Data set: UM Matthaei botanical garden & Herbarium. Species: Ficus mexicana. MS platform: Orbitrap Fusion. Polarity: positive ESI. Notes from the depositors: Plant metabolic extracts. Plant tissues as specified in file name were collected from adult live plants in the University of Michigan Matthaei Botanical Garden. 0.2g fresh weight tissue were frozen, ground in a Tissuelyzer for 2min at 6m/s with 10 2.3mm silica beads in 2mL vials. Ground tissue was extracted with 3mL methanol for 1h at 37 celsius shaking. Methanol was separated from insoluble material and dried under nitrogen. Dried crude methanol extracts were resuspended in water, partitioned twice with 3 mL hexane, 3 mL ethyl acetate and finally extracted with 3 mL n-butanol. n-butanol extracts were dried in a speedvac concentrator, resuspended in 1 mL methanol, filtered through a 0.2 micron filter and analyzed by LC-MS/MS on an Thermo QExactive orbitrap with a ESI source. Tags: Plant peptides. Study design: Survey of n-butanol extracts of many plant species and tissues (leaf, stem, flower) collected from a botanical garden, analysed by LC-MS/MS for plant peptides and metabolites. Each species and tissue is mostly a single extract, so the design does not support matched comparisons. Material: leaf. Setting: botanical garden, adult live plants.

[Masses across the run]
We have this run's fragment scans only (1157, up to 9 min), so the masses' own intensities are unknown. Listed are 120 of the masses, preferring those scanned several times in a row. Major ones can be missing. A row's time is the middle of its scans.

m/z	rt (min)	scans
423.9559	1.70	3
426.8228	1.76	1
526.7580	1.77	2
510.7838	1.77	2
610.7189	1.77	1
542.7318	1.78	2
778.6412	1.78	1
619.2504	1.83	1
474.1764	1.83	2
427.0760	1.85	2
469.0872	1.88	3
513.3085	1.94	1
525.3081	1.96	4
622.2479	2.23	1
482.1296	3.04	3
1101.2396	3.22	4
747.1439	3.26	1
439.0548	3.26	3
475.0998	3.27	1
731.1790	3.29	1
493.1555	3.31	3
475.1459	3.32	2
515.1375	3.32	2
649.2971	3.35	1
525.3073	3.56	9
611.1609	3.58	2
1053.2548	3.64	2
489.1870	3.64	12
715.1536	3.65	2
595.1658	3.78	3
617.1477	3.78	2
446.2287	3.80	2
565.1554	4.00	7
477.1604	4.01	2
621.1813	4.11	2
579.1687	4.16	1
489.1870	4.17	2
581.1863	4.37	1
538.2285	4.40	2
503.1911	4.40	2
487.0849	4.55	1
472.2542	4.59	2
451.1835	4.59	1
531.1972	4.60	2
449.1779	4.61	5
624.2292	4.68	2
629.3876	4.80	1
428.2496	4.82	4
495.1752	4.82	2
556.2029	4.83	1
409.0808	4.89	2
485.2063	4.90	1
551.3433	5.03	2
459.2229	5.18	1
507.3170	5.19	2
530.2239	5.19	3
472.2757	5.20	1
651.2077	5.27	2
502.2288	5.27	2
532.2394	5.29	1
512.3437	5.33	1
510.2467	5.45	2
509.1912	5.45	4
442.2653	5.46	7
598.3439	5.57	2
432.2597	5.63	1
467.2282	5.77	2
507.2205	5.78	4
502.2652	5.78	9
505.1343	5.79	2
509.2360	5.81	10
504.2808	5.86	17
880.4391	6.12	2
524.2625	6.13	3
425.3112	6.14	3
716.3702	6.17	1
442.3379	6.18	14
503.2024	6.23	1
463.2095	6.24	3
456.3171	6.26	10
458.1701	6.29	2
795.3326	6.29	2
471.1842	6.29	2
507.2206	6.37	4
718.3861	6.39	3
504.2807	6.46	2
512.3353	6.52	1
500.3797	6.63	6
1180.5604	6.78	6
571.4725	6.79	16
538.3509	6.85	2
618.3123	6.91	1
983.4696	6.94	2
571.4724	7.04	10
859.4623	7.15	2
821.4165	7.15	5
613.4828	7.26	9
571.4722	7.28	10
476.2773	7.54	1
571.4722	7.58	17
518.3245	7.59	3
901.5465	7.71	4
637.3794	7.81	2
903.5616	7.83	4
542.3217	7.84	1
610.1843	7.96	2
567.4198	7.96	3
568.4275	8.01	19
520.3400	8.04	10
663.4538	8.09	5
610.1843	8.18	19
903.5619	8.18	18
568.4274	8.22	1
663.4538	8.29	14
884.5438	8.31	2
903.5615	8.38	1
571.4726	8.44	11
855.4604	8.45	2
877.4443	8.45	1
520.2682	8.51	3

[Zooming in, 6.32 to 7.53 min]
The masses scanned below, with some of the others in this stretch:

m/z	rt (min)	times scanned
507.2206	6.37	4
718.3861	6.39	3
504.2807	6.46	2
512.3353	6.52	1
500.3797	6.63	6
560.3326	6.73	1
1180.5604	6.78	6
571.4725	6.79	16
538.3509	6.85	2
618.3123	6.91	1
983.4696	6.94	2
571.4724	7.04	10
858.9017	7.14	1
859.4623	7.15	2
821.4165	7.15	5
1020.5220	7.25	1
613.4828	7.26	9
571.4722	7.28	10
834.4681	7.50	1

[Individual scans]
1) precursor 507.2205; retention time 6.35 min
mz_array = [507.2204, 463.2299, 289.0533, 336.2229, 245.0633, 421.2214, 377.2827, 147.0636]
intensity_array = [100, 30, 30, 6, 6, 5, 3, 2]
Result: Likely formula C24H36O10 ([M+Na]+, ion C24H36NaO10+). Likely class: Prenol lipids.
Fragment ions: m/z 507.2204 C24H36NaO10+ (precursor) | m/z 463.2299 C23H36NaO8+ | m/z 289.0533 C9H14NaO9+ | m/z 245.0633 C8H14NaO7+

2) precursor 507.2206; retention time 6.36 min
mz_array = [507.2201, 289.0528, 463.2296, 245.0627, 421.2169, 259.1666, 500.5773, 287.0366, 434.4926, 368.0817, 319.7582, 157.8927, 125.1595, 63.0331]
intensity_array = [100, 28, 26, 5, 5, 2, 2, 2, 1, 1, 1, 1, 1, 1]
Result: Likely formula C24H36O10 ([M+Na]+, ion C24H36NaO10+). Likely class: Prenol lipids.
Fragment ions: m/z 507.2201 C24H36NaO10+ (precursor) | m/z 463.2296 C23H36NaO8+ | m/z 289.0528 C9H14NaO9+ | m/z 287.0366 C9H12NaO9+ | m/z 259.1666 C15H24NaO2+ | m/z 245.0627 C8H14NaO7+

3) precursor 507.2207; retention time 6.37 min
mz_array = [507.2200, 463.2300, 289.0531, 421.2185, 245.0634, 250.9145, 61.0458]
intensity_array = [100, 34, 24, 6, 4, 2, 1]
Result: Likely formula C24H36O10 ([M+Na]+, ion C24H36NaO10+). Likely class: Prenol lipids.
Fragment ions: m/z 507.2200 C24H36NaO10+ (precursor) | m/z 463.2300 C23H36NaO8+ | m/z 421.2185 C21H34NaO7+ | m/z 289.0531 C9H14NaO9+ | m/z 245.0634 C8H14NaO7+

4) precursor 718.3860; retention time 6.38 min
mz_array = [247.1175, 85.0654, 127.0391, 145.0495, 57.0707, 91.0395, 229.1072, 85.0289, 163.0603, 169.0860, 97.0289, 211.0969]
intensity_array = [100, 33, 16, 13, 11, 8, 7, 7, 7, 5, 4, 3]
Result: Likely formula C31H56O17 ([M+NH4]+, ion C31H60NO17+).
Fragment ions: m/z 247.1175 C11H19O6+ | m/z 229.1072 C11H17O5+ | m/z 169.0860 C9H13O3+ | m/z 163.0603 C6H11O5+ | m/z 145.0495 C6H9O4+ | m/z 127.0391 C6H7O3+ | m/z 97.0289 C5H5O2+ | m/z 91.0395 C3H7O3+ | m/z 85.0654 C5H9O+ | m/z 85.0289 C4H5O2+ | m/z 57.0707 C4H9+
Candidates for C31H56O17 [M+NH4]+, with the chance of each: CCCCCCCCOC1OC(COC2OC(CO)C(O)C(O)C2O)C(O)C(OC2OC(COCCCC3CO3)C(O)C(O)C2O)C1O, p=10% | none of these, p=90%

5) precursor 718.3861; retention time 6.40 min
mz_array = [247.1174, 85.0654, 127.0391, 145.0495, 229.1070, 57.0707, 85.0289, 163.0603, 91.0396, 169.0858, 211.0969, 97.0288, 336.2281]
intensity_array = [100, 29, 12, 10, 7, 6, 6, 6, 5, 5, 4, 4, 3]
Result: Likely formula C31H56O17 ([M+NH4]+, ion C31H60NO17+).
Fragment ions: m/z 247.1174 C11H19O6+ | m/z 229.1070 C11H17O5+ | m/z 169.0858 C9H13O3+ | m/z 163.0603 C6H11O5+ | m/z 145.0495 C6H9O4+ | m/z 127.0391 C6H7O3+ | m/z 91.0396 C3H7O3+ | m/z 85.0654 C5H9O+ | m/z 85.0289 C4H5O2+ | m/z 57.0707 C4H9+
Candidates for C31H56O17 [M+NH4]+, with the chance of each: CCCCCCCCOC1OC(COC2OC(CO)C(O)C(O)C2O)C(O)C(OC2OC(COCCCC3CO3)C(O)C(O)C2O)C1O, p=10% | none of these, p=90%

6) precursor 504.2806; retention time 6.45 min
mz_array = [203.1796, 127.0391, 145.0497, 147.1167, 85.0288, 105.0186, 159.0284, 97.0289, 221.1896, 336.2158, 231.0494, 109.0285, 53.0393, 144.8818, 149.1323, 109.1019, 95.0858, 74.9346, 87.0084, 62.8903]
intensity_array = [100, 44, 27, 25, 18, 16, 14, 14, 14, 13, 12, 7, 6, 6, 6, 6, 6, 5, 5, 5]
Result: Likely formula C24H38O10 ([M+NH4]+, ion C24H42NO10+).
Fragment ions: m/z 336.2158 C19H30NO4+ | m/z 231.0494 C9H11O7+ | m/z 221.1896 C15H25O+ | m/z 203.1796 C15H23+ | m/z 159.0284 C6H7O5+ | m/z 149.1323 C11H17+ | m/z 147.1167 C11H15+ | m/z 145.0497 C6H9O4+ | m/z 127.0391 C6H7O3+ | m/z 109.1019 C8H13+ | m/z 109.0285 C6H5O2+ | m/z 105.0186 C3H5O4+ | m/z 97.0289 C5H5O2+ | m/z 95.0858 C7H11+ | m/z 87.0084 C3H3O3+ | m/z 85.0288 C4H5O2+ | m/z 53.0393 C4H5+

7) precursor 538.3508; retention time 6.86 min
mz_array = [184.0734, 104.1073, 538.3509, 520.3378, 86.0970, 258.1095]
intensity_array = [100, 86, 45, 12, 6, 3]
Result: Lipid LPC 18:1;O (C26H52NO8P, [M+H]+); chains and positions are not fixed.
Fragment ions: m/z 538.3509 C26H53NO8P+ (precursor) | m/z 520.3378 C26H51NO7P+ | m/z 184.0734 C5H15NO4P+ | m/z 104.1073 C5H14NO+ | m/z 86.0970 C5H12N+

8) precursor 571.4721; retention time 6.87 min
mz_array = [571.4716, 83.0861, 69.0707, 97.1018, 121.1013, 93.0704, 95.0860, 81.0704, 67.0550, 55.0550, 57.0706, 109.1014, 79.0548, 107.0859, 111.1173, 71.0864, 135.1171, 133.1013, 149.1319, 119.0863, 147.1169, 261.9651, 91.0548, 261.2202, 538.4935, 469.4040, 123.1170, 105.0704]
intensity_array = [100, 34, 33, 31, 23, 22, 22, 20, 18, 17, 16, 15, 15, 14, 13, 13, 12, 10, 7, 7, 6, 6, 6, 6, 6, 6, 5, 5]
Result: Ion formula C37H63O4+; adduct and structure open. Likely class: Glycerolipids.
Fragment ions: m/z 571.4716 C37H63O4+ (precursor) | m/z 469.4040 C32H53O2+ | m/z 261.2202 C18H29O+ | m/z 149.1319 C11H17+ | m/z 147.1169 C11H15+ | m/z 135.1171 C10H15+ | m/z 133.1013 C10H13+ | m/z 123.1170 C9H15+ | m/z 121.1013 C9H13+ | m/z 119.0863 C9H11+ | m/z 111.1173 C8H15+ | m/z 109.1014 C8H13+ | m/z 107.0859 C8H11+ | m/z 105.0704 C8H9+ | m/z 97.1018 C7H13+ | m/z 95.0860 C7H11+ | m/z 93.0704 C7H9+ | m/z 91.0548 C7H7+ | m/z 83.0861 C6H11+ | m/z 81.0704 C6H9+ | m/z 79.0548 C6H7+ | m/z 71.0864 C5H11+ | m/z 69.0707 C5H9+ | m/z 67.0550 C5H7+ | m/z 57.0706 C4H9+ | m/z 55.0550 C4H7+

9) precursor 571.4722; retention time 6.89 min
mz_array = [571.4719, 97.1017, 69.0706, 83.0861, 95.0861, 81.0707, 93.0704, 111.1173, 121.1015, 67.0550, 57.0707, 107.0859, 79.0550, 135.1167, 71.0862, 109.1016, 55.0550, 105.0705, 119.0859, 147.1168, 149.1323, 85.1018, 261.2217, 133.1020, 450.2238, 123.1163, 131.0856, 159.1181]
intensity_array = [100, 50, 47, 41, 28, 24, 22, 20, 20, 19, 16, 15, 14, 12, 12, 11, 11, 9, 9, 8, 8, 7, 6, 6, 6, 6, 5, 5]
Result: Ion formula C37H63O4+; adduct and structure open. Likely class: Glycerolipids.
Fragment ions: m/z 571.4719 C37H63O4+ (precursor) | m/z 261.2217 C18H29O+ | m/z 149.1323 C11H17+ | m/z 147.1168 C11H15+ | m/z 135.1167 C10H15+ | m/z 133.1020 C10H13+ | m/z 131.0856 C10H11+ | m/z 123.1163 C9H15+ | m/z 121.1015 C9H13+ | m/z 119.0859 C9H11+ | m/z 111.1173 C8H15+ | m/z 109.1016 C8H13+ | m/z 107.0859 C8H11+ | m/z 105.0705 C8H9+ | m/z 97.1017 C7H13+ | m/z 95.0861 C7H11+ | m/z 93.0704 C7H9+ | m/z 85.1018 C6H13+ | m/z 83.0861 C6H11+ | m/z 81.0707 C6H9+ | m/z 79.0550 C6H7+ | m/z 71.0862 C5H11+ | m/z 69.0706 C5H9+ | m/z 67.0550 C5H7+ | m/z 57.0707 C4H9+ | m/z 55.0550 C4H7+

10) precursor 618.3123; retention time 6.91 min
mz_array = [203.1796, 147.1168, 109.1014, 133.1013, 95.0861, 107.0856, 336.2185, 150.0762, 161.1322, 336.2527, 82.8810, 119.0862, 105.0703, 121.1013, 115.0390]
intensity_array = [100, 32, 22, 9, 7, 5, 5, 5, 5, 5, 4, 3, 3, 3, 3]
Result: Ranked ion formulas (unconfirmed): C29H48NO13+ 0.75. Top candidate: [M+NH4]+ of C29H44O13. If C29H48NO13+: assigned ions: 336.2527 C20H34NO3+, 336.2185 C19H30NO4+, 203.1796 C15H23+, 161.1322 C12H17+, 150.0762 C5H12NO4+, 147.1168 C11H15+, 133.1013 C10H13+, 109.1014 C8H13+, 107.0856 C8H11+, 95.0861 C7H11+.

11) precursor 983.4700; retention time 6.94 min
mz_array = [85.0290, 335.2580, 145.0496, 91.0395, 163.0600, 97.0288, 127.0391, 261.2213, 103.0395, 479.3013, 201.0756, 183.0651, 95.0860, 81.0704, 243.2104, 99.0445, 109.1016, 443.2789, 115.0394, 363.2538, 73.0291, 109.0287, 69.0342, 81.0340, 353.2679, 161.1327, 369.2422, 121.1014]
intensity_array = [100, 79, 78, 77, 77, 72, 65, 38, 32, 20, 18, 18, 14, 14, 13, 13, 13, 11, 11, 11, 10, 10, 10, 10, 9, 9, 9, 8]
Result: Low-mass fragments fit 161.1327 C12H17+, 127.0391 C6H7O3+, 121.1014 C9H13+, 115.0394 C5H7O3+, 109.1016 C8H13+, 109.0287 C6H5O2+, 103.0395 C4H7O3+, 99.0445 C5H7O2+, 97.0288 C5H5O2+, 95.0860 C7H11+, 91.0395 C3H7O3+, 85.0290 C4H5O2+, 81.0704 C6H9+, 81.0340 C5H5O+, 73.0291 C3H5O2+, 69.0342 C4H5O+.

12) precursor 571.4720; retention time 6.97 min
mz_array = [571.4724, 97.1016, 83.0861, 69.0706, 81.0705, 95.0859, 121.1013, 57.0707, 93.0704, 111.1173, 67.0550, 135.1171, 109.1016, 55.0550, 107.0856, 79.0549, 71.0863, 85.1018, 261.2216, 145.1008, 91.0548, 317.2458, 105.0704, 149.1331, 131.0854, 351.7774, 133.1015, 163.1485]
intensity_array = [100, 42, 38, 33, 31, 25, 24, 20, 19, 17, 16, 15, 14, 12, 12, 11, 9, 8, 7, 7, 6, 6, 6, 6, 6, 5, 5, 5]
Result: Ion formula C37H63O4+; adduct and structure open. Likely class: Glycerolipids.
Fragment ions: m/z 571.4724 C37H63O4+ (precursor) | m/z 261.2216 C18H29O+ | m/z 163.1485 C12H19+ | m/z 149.1331 C11H17+ | m/z 145.1008 C11H13+ | m/z 135.1171 C10H15+ | m/z 133.1015 C10H13+ | m/z 131.0854 C10H11+ | m/z 121.1013 C9H13+ | m/z 111.1173 C8H15+ | m/z 109.1016 C8H13+ | m/z 107.0856 C8H11+ | m/z 105.0704 C8H9+ | m/z 97.1016 C7H13+ | m/z 95.0859 C7H11+ | m/z 93.0704 C7H9+ | m/z 91.0548 C7H7+ | m/z 85.1018 C6H13+ | m/z 83.0861 C6H11+ | m/z 81.0705 C6H9+ | m/z 79.0549 C6H7+ | m/z 71.0863 C5H11+ | m/z 69.0706 C5H9+ | m/z 67.0550 C5H7+ | m/z 57.0707 C4H9+ | m/z 55.0550 C4H7+

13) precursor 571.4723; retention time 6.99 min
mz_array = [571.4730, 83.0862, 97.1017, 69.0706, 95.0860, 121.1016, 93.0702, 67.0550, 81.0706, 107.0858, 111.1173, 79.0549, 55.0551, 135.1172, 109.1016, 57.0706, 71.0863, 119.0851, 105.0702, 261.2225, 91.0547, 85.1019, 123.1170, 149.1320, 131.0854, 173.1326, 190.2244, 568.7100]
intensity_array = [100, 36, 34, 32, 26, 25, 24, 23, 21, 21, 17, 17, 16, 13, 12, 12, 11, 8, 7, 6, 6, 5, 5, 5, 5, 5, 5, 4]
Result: Ion formula C37H63O4+; adduct and structure open. Likely class: Glycerolipids.
Fragment ions: m/z 571.4730 C37H63O4+ (precursor) | m/z 261.2225 C18H29O+ | m/z 173.1326 C13H17+ | m/z 149.1320 C11H17+ | m/z 135.1172 C10H15+ | m/z 131.0854 C10H11+ | m/z 123.1170 C9H15+ | m/z 121.1016 C9H13+ | m/z 119.0851 C9H11+ | m/z 111.1173 C8H15+ | m/z 109.1016 C8H13+ | m/z 107.0858 C8H11+ | m/z 105.0702 C8H9+ | m/z 97.1017 C7H13+ | m/z 95.0860 C7H11+ | m/z 93.0702 C7H9+ | m/z 91.0547 C7H7+ | m/z 85.1019 C6H13+ | m/z 83.0862 C6H11+ | m/z 81.0706 C6H9+ | m/z 79.0549 C6H7+ | m/z 71.0863 C5H11+ | m/z 69.0706 C5H9+ | m/z 67.0550 C5H7+ | m/z 57.0706 C4H9+ | m/z 55.0551 C4H7+

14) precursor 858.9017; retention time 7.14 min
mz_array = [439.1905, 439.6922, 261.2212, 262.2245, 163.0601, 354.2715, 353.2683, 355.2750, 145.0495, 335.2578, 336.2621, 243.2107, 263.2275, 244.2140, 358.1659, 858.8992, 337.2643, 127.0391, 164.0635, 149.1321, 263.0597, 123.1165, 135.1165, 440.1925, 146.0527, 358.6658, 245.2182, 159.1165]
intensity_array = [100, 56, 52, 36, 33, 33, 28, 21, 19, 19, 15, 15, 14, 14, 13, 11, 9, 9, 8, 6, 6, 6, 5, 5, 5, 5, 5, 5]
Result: Low-mass fragments fit 149.1321 C11H17+, 135.1165 C10H15+, 127.0391 C6H7O3+, 123.1165 C9H15+.

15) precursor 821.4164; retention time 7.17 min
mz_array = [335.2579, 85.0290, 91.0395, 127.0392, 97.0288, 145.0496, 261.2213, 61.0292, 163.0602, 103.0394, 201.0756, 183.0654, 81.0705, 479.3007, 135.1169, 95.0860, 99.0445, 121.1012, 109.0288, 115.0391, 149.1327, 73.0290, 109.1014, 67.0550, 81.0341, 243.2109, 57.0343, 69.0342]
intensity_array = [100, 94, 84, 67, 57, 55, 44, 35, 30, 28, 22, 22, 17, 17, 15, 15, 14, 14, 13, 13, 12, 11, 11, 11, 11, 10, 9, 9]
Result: Ion formula probably C39H65O18+.
Fragment ions: m/z 479.3007 C27H43O7+ | m/z 335.2579 C21H35O3+ | m/z 261.2213 C18H29O+ | m/z 243.2109 C18H27+ | m/z 201.0756 C9H13O5+ | m/z 183.0654 C9H11O4+ | m/z 163.0602 C6H11O5+ | m/z 149.1327 C11H17+ | m/z 145.0496 C6H9O4+ | m/z 135.1169 C10H15+ | m/z 127.0392 C6H7O3+ | m/z 121.1012 C9H13+ | m/z 115.0391 C5H7O3+ | m/z 109.1014 C8H13+ | m/z 109.0288 C6H5O2+ | m/z 103.0394 C4H7O3+ | m/z 99.0445 C5H7O2+ | m/z 97.0288 C5H5O2+ | m/z 95.0860 C7H11+ | m/z 91.0395 C3H7O3+ | m/z 85.0290 C4H5O2+ | m/z 81.0705 C6H9+ | m/z 81.0341 C5H5O+ | m/z 73.0290 C3H5O2+ | m/z 69.0342 C4H5O+ | m/z 67.0550 C5H7+ | m/z 61.0292 C2H5O2+ | m/z 57.0343 C3H5O+

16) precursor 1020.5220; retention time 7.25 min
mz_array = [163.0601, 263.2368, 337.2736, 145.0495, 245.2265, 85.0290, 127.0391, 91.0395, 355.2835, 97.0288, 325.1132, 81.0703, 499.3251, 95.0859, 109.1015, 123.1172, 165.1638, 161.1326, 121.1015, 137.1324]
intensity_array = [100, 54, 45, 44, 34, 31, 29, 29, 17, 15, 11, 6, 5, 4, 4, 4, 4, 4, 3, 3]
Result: Low-mass fragments fit 127.0391 C6H7O3+, 97.0288 C5H5O2+, 91.0395 C3H7O3+, 85.0290 C4H5O2+, 81.0703 C6H9+.

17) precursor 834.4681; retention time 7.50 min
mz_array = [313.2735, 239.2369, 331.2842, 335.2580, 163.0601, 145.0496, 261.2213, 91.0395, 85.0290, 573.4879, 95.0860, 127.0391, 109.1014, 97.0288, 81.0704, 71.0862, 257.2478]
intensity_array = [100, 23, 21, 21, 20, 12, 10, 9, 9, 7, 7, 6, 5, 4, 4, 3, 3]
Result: Ion formula probably C37H72NO19+. A better scan would help confirm this.
Fragment ions: m/z 335.2580 C21H35O3+ | m/z 331.2842 C19H39O4+ | m/z 313.2735 C19H37O3+ | m/z 261.2213 C18H29O+ | m/z 239.2369 C16H31O+ | m/z 163.0601 C6H11O5+ | m/z 145.0496 C6H9O4+ | m/z 127.0391 C6H7O3+ | m/z 109.1014 C8H13+ | m/z 97.0288 C5H5O2+ | m/z 95.0860 C7H11+ | m/z 91.0395 C3H7O3+ | m/z 85.0290 C4H5O2+ | m/z 81.0704 C6H9+

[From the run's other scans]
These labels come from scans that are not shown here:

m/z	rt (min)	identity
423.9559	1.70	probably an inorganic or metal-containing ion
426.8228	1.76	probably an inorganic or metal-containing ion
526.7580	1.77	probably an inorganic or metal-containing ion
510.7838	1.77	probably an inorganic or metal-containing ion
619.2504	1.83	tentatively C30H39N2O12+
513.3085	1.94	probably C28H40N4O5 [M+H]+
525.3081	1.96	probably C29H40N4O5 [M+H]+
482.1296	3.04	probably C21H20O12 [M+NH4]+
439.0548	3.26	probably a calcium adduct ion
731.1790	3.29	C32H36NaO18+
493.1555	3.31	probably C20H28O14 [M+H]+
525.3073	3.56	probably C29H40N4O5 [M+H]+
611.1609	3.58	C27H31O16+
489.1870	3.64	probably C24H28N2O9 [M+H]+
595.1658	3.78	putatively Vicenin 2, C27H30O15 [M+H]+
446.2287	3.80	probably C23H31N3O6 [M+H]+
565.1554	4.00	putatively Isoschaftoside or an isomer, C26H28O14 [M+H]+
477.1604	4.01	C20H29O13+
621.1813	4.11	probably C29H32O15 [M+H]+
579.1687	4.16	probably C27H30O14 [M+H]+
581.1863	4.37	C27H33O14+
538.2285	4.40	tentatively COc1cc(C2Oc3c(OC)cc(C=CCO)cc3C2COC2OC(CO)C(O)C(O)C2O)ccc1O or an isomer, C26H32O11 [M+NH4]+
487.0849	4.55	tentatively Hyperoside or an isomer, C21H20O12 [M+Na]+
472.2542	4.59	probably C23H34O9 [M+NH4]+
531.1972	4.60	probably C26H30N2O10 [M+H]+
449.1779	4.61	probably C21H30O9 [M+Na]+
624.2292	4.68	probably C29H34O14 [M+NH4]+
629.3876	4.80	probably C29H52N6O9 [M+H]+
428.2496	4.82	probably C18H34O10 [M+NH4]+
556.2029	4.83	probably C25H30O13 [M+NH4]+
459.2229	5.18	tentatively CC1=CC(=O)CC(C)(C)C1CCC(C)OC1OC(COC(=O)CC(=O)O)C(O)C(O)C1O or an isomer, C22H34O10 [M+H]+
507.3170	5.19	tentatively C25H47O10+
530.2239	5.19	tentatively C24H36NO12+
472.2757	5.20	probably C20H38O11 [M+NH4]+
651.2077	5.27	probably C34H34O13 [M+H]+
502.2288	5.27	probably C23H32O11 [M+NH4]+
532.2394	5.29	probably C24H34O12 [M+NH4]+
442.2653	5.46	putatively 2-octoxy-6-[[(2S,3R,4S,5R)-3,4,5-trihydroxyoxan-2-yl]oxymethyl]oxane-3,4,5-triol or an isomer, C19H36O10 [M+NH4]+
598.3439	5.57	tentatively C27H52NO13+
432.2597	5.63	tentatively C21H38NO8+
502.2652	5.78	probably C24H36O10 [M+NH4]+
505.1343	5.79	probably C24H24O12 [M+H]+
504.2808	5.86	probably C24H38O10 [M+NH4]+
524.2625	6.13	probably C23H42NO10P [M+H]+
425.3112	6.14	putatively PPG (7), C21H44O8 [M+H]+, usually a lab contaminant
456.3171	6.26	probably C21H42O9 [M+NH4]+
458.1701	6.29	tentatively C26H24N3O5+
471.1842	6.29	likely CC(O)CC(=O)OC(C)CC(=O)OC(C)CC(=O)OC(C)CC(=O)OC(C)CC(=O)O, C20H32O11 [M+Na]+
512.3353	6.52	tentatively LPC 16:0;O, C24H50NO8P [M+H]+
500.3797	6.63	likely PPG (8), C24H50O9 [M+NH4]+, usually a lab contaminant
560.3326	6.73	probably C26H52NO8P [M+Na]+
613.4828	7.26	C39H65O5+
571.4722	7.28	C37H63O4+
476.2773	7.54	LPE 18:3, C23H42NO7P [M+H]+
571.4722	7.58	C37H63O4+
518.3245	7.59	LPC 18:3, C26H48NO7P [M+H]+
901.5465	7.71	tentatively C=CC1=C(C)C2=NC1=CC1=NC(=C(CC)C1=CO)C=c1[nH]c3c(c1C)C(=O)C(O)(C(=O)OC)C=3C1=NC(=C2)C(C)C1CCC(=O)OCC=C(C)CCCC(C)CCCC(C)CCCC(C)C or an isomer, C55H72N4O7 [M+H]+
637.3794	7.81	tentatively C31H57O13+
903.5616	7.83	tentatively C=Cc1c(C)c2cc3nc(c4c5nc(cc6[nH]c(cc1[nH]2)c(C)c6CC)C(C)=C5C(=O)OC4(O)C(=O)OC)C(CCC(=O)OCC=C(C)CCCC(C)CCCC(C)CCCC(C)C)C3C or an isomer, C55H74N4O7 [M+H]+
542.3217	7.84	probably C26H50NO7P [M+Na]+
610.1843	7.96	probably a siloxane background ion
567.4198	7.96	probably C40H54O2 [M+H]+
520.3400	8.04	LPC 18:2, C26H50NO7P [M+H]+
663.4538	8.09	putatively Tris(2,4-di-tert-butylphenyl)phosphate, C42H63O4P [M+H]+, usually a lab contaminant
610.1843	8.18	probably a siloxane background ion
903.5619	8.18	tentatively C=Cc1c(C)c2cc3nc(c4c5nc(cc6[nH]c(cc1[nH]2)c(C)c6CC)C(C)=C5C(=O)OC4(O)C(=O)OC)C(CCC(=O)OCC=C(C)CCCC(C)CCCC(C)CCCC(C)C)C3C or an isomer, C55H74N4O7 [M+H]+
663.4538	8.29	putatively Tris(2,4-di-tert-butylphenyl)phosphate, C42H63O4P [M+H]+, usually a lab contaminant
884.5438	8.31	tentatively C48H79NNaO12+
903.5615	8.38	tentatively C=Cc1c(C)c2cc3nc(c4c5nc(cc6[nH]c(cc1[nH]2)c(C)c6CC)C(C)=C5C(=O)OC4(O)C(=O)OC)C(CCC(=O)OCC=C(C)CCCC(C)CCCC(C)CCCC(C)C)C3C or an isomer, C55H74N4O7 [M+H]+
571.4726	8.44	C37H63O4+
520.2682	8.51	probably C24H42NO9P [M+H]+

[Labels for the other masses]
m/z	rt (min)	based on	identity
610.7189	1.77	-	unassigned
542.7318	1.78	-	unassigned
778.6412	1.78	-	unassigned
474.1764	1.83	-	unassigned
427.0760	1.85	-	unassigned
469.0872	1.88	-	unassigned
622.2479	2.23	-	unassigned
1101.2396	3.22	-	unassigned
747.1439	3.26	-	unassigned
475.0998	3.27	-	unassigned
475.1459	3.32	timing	probably [M+H-H2O]+ of the molecule that gives 493.1555 (C20H28O14)
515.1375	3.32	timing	probably [M+Na]+ of the molecule that gives 493.1555 (C20H28O14)
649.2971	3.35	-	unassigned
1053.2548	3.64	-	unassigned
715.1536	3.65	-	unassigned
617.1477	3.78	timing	probably [M+Na]+ of the molecule that gives 595.1658 (putatively Vicenin 2)
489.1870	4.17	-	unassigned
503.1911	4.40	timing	probably [M+H-H2O]+ of the molecule that gives 538.2285 (C26H32O11)
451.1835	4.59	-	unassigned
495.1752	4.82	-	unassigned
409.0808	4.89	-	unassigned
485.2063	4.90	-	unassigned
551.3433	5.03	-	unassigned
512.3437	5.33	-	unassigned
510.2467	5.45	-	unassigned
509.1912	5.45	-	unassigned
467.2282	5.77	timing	probably [M+H-H2O]+ of the molecule that gives 502.2652 (C24H36O10)
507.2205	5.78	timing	probably [M+Na]+ of the molecule that gives 502.2652 (C24H36O10)
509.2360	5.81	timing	probably [M+Na]+ of the molecule that gives 504.2808 (C24H38O10)
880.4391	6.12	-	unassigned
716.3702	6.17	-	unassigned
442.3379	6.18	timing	probably [M+NH4]+ of the molecule that gives 425.3112 (putatively PPG (7)), usually a lab contaminant
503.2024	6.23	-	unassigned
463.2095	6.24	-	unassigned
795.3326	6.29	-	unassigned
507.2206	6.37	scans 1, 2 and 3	probably C24H36O10 [M+Na]+
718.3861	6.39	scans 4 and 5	probably C31H56O17 [M+NH4]+
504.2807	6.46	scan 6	probably C24H38O10 [M+NH4]+
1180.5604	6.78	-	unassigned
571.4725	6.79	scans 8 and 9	C37H63O4+
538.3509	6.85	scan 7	LPC 18:1;O, C26H52NO8P [M+H]+
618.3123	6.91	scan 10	unassigned
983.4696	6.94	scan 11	unassigned
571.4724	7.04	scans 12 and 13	C37H63O4+
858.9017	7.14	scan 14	unassigned
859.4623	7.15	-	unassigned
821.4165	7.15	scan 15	tentatively C39H65O18+
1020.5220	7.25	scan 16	unassigned
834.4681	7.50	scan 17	tentatively C37H72NO19+
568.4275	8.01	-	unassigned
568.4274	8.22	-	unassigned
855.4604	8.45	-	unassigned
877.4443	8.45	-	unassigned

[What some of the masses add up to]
- At 3.31 min, 3 masses probably come from one molecule, C20H28O14: 493.1555 [M+H]+, 515.1375 [M+Na]+ and 475.1459 [M+H-H2O]+.
- At 3.78 min, 2 masses probably come from one molecule, putatively Vicenin 2 (C27H30O15): 595.1658 [M+H]+ and 617.1477 [M+Na]+.
- At 4.40 min, 2 masses probably come from one molecule, tentatively COc1cc(C2Oc3c(OC)cc(C=CCO)cc3C2COC2OC(CO)C(O)C(O)C2O)ccc1O or an isomer (C26H32O11): 538.2285 [M+NH4]+ and 503.1911 [M+H-H2O]+.
- At 5.78 min, 3 masses probably come from one molecule, C24H36O10: 502.2652 [M+NH4]+, 507.2205 [M+Na]+ and 467.2282 [M+H-H2O]+.
- At 5.86 min, 2 masses probably come from one molecule, C24H38O10: 504.2808 [M+NH4]+ and 509.2360 [M+Na]+.
- At 6.14 min, 2 masses probably come from one molecule, putatively PPG (7) (C21H44O8), usually a lab contaminant: 425.3112 [M+H]+ and 442.3379 [M+NH4]+.